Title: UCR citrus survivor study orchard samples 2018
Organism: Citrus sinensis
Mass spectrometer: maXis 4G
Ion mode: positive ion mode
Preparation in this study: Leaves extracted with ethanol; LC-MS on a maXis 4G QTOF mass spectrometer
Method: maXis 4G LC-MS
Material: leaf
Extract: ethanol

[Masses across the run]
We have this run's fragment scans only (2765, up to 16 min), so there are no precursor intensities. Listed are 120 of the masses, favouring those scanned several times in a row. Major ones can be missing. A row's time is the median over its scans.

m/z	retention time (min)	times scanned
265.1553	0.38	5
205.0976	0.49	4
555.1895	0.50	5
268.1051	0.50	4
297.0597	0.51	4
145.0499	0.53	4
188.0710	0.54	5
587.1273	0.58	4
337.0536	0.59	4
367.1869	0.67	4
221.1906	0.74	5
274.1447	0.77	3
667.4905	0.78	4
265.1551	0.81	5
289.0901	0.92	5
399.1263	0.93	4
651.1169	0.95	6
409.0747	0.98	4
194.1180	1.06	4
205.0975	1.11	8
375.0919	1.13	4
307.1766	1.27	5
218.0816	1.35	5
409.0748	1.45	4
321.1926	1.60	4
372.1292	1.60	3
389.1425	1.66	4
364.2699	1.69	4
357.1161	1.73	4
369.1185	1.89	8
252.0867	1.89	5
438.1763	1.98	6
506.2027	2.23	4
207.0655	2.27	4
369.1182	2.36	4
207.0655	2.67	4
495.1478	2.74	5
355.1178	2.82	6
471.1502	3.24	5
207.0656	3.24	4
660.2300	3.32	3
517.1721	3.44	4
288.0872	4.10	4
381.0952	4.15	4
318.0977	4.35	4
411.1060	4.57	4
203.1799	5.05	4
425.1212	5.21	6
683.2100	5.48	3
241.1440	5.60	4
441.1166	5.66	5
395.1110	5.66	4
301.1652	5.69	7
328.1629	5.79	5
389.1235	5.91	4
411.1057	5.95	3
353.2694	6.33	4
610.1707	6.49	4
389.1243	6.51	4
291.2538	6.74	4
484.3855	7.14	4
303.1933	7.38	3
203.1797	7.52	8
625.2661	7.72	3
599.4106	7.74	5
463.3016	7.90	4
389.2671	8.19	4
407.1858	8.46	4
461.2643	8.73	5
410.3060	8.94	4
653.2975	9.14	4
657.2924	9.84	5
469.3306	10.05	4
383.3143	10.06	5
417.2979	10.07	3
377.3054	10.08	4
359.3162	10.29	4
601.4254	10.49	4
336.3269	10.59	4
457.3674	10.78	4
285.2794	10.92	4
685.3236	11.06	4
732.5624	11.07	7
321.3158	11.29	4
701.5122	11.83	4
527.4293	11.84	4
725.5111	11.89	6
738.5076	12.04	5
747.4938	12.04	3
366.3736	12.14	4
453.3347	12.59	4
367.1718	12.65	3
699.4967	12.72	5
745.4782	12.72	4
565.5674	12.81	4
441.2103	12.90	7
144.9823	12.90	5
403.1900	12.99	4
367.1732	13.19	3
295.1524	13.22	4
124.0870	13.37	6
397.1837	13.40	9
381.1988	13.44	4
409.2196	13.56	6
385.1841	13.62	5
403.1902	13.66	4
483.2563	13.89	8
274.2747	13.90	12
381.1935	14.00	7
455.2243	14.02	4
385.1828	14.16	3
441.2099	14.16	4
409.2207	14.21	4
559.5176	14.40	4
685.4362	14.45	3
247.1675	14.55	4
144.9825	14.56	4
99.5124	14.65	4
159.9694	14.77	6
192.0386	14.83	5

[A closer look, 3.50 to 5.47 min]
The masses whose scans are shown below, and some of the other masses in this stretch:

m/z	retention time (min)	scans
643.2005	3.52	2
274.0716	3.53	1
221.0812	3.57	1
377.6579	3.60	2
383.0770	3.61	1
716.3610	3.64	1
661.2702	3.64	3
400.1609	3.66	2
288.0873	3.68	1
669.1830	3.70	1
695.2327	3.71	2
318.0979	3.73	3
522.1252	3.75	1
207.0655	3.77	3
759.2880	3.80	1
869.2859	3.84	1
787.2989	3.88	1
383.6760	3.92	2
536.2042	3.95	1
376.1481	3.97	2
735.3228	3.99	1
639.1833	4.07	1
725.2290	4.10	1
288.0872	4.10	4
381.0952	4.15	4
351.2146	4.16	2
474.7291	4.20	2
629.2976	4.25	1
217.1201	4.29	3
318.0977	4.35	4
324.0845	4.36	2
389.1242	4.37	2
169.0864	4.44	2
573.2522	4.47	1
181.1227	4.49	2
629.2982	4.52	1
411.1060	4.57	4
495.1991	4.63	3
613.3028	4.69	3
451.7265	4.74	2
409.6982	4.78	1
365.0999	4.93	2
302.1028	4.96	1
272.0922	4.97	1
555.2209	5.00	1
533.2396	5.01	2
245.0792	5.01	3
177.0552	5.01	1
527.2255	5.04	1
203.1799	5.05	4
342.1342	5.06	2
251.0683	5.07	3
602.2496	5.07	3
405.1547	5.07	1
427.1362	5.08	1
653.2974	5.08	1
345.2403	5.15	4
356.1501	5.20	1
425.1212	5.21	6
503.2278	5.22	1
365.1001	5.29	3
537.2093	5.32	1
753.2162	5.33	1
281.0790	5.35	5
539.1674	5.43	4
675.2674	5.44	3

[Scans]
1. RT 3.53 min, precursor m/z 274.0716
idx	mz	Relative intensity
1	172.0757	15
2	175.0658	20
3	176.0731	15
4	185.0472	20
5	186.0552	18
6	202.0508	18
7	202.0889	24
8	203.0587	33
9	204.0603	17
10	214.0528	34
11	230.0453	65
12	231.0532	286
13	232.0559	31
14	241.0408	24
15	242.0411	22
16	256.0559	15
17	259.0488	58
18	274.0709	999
Ion C14H12NO5+, likely [M+H]+ of C14H11NO5; structure open.
Peaks:
172.0757 C11H10NO+
186.0552 C11H8NO2+ (loss of C3H4O3)
202.0508 C11H8NO3+ (loss of C3H4O2)
203.0587 C11H9NO3+•
230.0453 C12H8NO4+ (loss of C2H4O)
231.0532 C12H9NO4+•
259.0488 C13H9NO5+•
274.0709 precursor

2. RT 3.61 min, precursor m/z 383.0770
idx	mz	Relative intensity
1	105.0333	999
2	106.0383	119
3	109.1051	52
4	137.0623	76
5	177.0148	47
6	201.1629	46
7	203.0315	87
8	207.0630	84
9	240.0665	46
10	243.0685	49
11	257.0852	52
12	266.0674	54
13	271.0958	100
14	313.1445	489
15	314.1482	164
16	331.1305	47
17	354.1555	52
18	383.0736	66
Tentative composition C20H15O8+. A better scan would help confirm this.
Peaks:
105.0333 C7H5O+
383.0736 precursor
Chance of each structure for C20H14O8 [M+H]+:
(3,8-diacetyloxy-2-oxochromen-4-yl) benzoate, CC(=O)Oc1c(OC(=O)c2ccccc2)c2cccc(OC(C)=O)c2oc1=O: 12%
(4,8-diacetyloxy-2-oxochromen-3-yl) benzoate, CC(=O)Oc1c(OC(=O)c2ccccc2)c(=O)oc2c(OC(C)=O)cccc12: 11%
(4,5-diacetyloxy-2-oxochromen-3-yl) benzoate, CC(=O)Oc1cccc2oc(=O)c(OC(=O)c3ccccc3)c(OC(C)=O)c12: 8%
(3,7-diacetyloxy-2-oxochromen-4-yl) benzoate, CC(=O)Oc1ccc2c(OC(=O)c3ccccc3)c(OC(C)=O)c(=O)oc2c1: 6%
(3,5-diacetyloxy-2-oxochromen-4-yl) benzoate, CC(=O)Oc1c(OC(=O)c2ccccc2)c2c(OC(C)=O)cccc2oc1=O: 6%
none of these: 57%

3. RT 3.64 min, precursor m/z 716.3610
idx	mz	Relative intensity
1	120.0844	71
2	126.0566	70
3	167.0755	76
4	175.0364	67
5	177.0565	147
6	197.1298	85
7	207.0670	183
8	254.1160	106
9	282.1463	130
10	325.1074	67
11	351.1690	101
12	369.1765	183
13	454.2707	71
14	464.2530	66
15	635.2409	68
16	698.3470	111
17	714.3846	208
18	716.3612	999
No formula scored well. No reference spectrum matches.

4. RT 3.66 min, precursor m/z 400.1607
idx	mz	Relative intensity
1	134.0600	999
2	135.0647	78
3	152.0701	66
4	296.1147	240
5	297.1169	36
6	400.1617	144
Tentative composition C18H26NO9+.
Peaks:
134.0600 C8H8NO+
152.0701 C8H10NO2+
400.1617 precursor
Chance of each structure for C18H25NO9 [M+H]+:
CNc1ccccc1C(=O)OCC1OC(OC(C)(C)C(=O)O)C(O)C(O)C1O (in silico): 11%
none of these: 89%

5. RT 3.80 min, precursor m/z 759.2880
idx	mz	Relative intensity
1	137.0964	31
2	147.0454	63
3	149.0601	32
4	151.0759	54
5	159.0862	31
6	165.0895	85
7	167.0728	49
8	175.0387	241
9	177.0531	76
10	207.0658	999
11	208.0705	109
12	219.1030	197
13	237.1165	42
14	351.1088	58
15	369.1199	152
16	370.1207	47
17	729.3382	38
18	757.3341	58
Ion C38H47O16+, likely [M+H]+ of C38H46O16; structure open.
Peaks:
151.0759 C9H11O2+
175.0387 C10H7O3+
207.0658 C11H11O4+
351.1088 C17H19O8+
Chance of each structure for C38H46O16 [M+H]+:
COc1cc(CC2COC(c3cc(OC)c(O)c(OC)c3)C2COC2OC(COC(=O)C=Cc3cc(OC)c(O)c(OC)c3)C(O)C(O)C2O)ccc1O (in silico): 14%
none of these: 86%

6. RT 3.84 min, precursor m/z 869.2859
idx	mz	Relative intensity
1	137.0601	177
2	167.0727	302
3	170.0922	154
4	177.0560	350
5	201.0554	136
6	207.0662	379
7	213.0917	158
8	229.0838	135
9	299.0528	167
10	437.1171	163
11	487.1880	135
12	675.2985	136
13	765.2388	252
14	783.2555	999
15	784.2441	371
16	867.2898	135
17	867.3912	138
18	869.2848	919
Low-mass fragments fit 170.0922 C7H12N3O2+, 137.0601 C8H9O2+. No formula scored well. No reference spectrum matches.

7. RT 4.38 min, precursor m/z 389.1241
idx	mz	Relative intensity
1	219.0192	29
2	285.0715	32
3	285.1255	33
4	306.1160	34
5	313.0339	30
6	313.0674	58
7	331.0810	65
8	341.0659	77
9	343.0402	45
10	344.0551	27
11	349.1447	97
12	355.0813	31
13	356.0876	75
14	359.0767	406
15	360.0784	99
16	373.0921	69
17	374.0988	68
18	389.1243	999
Ion C20H21O8+, likely [M+H]+ of C20H20O8; structure open.
Peaks:
331.0810 C17H15O7+ (loss of C3H6O)
341.0659 C18H13O7+
355.0813 C19H15O7+
359.0767 C18H15O8+ (loss of C2H6)
373.0921 C19H17O8+ (loss of CH4)
374.0988 C19H18O8+•
389.1243 precursor
Chance of each structure for C20H20O8 [M+H]+:
Artemetin, COc1ccc(-c2oc3cc(OC)c(OC)c(O)c3c(=O)c2OC)cc1OC: 7%
Myricetin 3,7,3',4',5'-O-Methylether, COc1cc(O)c2c(=O)c(OC)c(-c3cc(OC)c(OC)c(OC)c3)oc2c1: 5%
COc1cc(OC)cc(-c2oc3cc(OC)c(O)c(OC)c3c(=O)c2OC)c1: 4%
5-Demethylnobiletin, COc1ccc(-c2cc(=O)c3c(O)c(OC)c(OC)c(OC)c3o2)cc1OC: 4%
none of these: 80%

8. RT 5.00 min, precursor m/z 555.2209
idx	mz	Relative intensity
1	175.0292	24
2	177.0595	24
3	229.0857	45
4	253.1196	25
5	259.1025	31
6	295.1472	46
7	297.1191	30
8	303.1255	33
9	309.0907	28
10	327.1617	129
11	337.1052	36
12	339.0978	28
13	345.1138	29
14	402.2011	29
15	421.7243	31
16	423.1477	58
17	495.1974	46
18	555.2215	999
Tentative composition C28H36NaO10+. A better scan would help confirm this.

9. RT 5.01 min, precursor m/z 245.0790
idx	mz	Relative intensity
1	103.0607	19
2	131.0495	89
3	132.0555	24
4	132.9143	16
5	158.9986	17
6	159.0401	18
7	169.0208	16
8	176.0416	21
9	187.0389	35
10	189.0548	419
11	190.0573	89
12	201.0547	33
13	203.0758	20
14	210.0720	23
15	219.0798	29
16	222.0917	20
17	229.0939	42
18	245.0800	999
Tentative composition C12H14NaO4+.
Peaks:
131.0495 C9H7O+
189.0548 C11H9O3+
245.0800 precursor

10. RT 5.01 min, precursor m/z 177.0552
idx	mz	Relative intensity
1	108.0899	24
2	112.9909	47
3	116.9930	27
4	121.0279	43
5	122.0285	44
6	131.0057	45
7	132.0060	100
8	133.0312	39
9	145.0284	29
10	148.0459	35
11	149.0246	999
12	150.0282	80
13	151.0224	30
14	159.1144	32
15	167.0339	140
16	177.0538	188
Ion formula C10H9O3+; adduct and structure open. A better scan would help confirm this.

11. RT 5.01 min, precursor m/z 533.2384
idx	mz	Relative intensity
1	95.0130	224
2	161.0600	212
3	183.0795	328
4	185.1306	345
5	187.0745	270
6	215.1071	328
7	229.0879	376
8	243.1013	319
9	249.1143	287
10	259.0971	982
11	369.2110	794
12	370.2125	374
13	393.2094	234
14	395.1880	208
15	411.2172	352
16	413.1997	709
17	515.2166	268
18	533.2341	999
Low-mass fragments fit 95.0130 C5H3O2+. No formula scored well. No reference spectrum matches.

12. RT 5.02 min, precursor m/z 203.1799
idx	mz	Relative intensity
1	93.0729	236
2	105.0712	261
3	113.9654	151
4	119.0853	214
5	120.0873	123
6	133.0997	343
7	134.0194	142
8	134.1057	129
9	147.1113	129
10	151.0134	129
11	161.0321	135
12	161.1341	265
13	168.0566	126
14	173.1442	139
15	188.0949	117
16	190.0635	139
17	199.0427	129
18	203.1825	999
Low-mass fragments fit 119.0853 C9H11+. No formula scored well. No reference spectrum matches.

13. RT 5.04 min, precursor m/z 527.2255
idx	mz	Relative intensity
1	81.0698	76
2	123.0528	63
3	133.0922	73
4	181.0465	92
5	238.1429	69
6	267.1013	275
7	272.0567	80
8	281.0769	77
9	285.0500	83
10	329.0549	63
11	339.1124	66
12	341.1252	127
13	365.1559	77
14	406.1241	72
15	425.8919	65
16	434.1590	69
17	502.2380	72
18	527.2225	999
Low-mass fragments fit 81.0698 C6H9+. No formula scored well. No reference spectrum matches.

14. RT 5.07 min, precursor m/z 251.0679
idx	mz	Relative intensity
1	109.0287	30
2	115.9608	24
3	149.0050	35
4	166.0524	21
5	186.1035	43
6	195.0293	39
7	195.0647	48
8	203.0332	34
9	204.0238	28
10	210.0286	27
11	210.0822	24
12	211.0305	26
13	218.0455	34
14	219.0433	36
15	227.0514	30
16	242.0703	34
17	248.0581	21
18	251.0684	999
Ion formula C14H12NaO3+; adduct and structure open. This ion alone may not settle the call.

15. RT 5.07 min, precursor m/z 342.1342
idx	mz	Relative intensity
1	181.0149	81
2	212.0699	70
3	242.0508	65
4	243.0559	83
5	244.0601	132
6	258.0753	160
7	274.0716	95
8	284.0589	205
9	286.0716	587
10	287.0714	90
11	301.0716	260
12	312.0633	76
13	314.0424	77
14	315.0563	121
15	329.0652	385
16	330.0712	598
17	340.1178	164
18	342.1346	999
Ion formula C19H20NO5+; adduct and structure open. A better scan would help confirm this.

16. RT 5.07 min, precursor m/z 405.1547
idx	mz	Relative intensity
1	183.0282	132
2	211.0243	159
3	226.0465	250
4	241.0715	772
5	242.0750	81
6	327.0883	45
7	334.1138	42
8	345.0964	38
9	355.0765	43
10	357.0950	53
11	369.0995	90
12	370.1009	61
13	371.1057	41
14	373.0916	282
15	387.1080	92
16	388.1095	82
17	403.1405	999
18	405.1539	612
Ion C21H25O8+, likely [M+H]+ of C21H24O8; structure open.
Peaks:
183.0282 C8H7O5+
211.0243 C9H7O6+
226.0465 C10H10O6+•
241.0715 C11H13O6+
405.1539 precursor
Chance of each structure for C21H24O8 [M+H]+:
Citromitin, COc1ccc(C2CC(=O)c3c(OC)c(OC)c(OC)c(OC)c3O2)cc1OC: 44%
COc1c(C)cc(C2CC(=O)c3c(OC)c(OC)c(OC)c(OC)c3O2)cc1O: 8%
none of these: 48%

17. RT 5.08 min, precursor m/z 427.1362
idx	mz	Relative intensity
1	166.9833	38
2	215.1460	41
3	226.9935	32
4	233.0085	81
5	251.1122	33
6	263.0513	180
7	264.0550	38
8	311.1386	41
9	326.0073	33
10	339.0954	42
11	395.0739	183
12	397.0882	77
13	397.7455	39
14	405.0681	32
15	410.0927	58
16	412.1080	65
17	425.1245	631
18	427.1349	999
Appears at about the same time as scan 16, and together they fit one molecule, C21H24O8, as [M+H]+ there and [M+Na]+ here. That would make the ion C21H24NaO8+.

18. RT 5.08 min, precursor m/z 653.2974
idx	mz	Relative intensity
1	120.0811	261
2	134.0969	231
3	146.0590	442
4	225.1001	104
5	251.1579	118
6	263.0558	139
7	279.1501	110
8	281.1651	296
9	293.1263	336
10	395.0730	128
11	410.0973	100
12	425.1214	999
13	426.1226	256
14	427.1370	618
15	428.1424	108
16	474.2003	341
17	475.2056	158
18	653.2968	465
Low-mass fragments fit 134.0969 C9H12N+, 120.0811 C8H10N+. Commonly read as 120.0811 (phenylalanine immonium), though other structures fit. No formula scored well. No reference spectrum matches.

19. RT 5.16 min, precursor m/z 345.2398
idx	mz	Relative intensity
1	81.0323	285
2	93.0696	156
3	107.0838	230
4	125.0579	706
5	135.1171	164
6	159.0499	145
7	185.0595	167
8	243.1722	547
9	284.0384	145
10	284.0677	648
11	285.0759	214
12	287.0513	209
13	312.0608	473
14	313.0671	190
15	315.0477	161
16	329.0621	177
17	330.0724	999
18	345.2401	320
Tentative composition C20H34NaO3+. A better scan would help confirm this.

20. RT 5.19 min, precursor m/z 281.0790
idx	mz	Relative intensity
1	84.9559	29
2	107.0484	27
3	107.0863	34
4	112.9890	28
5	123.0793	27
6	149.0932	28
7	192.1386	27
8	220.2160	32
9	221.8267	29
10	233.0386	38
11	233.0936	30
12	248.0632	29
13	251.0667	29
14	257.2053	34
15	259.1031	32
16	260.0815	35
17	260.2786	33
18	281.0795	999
Tentative composition C15H14NaO4+. A better scan would help confirm this.

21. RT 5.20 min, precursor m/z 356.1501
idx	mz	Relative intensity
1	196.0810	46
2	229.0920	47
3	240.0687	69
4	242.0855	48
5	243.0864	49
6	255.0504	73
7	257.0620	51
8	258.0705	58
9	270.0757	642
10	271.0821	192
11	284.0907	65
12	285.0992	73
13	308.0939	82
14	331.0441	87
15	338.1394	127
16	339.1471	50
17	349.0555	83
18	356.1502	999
Ion C20H22NO5+, likely [M+H]+ of C20H21NO5; structure open.
Peaks:
270.0757 C15H12NO4+ (loss of C5H10O)
285.0992 C16H15NO4+•
338.1394 C20H20NO4+ (loss of H2O)
356.1502 precursor
Chance of each structure for C20H21NO5 [M+H]+:
Marshmine, C=C(C)C(O)Cc1c(OC)cc(O)c2c(=O)c3cccc(O)c3n(C)c12: 20%
C=C(C)C(O)Cc1c(O)ccc2c(=O)c3ccc(O)c(OC)c3n(C)c12 (in silico): 3%
none of these: 77%

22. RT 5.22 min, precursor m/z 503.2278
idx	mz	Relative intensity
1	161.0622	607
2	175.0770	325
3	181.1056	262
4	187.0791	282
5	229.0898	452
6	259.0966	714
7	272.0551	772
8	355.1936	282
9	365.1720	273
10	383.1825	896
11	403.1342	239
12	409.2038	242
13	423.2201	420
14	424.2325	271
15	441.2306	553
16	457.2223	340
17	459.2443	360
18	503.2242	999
Mass differences fit CH2O2 to 457.2223. No formula scored well. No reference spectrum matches.

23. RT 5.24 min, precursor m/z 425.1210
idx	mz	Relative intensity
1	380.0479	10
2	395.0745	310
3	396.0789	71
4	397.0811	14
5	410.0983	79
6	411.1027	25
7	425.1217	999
[M+Na]+ of C21H22O8, probably Nobiletin, COc1ccc(-c2cc(=O)c3c(OC)c(OC)c(OC)c(OC)c3o2)cc1OC. Likely class: Flavonoids.
Peaks:
395.0745 C19H16NaO8+ (loss of C2H6)
410.0983 C20H19NaO8+•
425.1217 precursor
Chance of each structure for C21H22O8 [M+Na]+:
Nobiletin, COc1ccc(-c2cc(=O)c3c(OC)c(OC)c(OC)c(OC)c3o2)cc1OC: 72%
none of these: 28%

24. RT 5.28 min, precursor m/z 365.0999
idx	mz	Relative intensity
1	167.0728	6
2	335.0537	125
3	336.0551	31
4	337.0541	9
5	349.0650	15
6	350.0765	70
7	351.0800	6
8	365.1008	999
[M+Na]+ of C19H18O6; a weak lead is 6-Demethoxytangeretin, COc1ccc(-c2cc(=O)c3c(OC)cc(OC)c(OC)c3o2)cc1 or something close to it.
Peaks:
335.0537 C17H12NaO6+ (loss of C2H6)
350.0765 C18H15NaO6+•
365.1008 precursor

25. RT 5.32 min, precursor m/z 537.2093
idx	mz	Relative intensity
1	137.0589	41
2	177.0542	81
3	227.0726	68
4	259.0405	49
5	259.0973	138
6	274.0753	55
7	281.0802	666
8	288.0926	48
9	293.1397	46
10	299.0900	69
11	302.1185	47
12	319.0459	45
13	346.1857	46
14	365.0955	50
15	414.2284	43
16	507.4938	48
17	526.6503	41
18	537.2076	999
Tentative composition C28H34NaO9+. A better scan would help confirm this.
Peaks:
137.0589 C8H9O2+
177.0542 C10H9O3+
259.0973 C15H15O4+
281.0802 C17H13O4+
299.0900 C15H16NaO5+
319.0459 C15H11O8+
537.2076 precursor

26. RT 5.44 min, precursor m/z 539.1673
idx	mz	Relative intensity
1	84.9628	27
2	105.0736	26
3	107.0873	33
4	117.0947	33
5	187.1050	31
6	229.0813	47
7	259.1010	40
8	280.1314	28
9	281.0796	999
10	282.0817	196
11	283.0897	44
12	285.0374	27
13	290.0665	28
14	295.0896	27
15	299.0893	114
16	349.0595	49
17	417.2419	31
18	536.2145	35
Ion formula C30H28NaO8+; adduct and structure open. A better scan would help confirm this.
Peaks:
281.0796 C15H14NaO4+
299.0893 C15H16NaO5+

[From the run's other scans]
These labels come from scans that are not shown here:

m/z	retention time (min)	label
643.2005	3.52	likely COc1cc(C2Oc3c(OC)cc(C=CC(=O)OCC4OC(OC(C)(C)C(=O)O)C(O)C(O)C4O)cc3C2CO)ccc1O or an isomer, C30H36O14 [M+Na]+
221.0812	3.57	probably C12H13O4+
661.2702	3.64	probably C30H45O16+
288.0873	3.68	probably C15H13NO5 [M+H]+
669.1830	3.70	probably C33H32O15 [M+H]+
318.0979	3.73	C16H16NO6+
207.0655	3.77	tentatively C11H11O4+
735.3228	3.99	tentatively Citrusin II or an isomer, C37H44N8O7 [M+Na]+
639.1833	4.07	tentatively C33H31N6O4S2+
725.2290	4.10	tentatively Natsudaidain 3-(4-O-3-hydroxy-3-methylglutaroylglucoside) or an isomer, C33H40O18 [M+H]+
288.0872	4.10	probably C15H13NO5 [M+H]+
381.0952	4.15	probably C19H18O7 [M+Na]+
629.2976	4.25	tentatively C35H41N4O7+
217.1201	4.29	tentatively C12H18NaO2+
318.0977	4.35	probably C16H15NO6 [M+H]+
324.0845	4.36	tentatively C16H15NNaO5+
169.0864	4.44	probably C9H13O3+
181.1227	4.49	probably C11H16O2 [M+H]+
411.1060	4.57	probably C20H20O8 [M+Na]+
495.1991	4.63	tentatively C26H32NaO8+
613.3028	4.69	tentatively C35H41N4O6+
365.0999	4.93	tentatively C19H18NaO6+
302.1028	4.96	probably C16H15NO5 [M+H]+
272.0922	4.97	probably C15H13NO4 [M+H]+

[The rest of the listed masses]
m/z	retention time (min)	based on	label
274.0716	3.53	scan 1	probably C14H11NO5 [M+H]+
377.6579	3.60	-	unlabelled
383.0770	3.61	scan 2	tentatively C20H15O8+
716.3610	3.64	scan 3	unlabelled
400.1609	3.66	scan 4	tentatively C18H26NO9+
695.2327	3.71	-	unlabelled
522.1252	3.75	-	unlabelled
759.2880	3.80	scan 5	probably C38H46O16 [M+H]+
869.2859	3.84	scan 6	unlabelled
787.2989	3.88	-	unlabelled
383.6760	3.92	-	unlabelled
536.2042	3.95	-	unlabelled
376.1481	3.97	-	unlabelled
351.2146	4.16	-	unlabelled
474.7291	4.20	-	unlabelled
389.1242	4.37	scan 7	probably C20H20O8 [M+H]+
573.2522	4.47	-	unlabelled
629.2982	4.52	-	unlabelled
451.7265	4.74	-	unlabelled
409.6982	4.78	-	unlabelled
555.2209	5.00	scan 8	tentatively C28H36NaO10+
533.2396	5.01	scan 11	unlabelled
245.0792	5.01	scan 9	tentatively C12H14NaO4+
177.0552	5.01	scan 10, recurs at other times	probably C10H9O3+ (perhaps background, or a peak's tail)
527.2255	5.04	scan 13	unlabelled
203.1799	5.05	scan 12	unlabelled
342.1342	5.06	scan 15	probably C19H20NO5+
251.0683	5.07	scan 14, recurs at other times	probably C14H12NaO3+ (perhaps background, or a peak's tail)
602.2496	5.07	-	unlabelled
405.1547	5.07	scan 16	probably C21H24O8 [M+H]+
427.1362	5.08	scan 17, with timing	probably [M+Na]+ of the molecule that gives 405.1547 (C21H24O8)
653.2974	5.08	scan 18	unlabelled
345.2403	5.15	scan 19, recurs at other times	tentatively C20H34NaO3+ (perhaps background, or a peak's tail)
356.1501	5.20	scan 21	probably C20H21NO5 [M+H]+
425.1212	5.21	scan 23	likely Nobiletin, C21H22O8 [M+Na]+
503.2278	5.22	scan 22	unlabelled
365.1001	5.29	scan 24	tentatively 6-Demethoxytangeretin or an isomer, C19H18O6 [M+Na]+
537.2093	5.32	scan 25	tentatively C28H34NaO9+
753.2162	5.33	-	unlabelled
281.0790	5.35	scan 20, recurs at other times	tentatively C15H14NaO4+ (perhaps background, or a peak's tail)
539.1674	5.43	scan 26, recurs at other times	probably C30H28NaO8+ (perhaps background, or a peak's tail)
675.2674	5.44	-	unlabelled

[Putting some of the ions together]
- At 5.07 min, 2 masses probably come from one molecule, C21H24O8: 405.1547 [M+H]+ and 427.1362 [M+Na]+.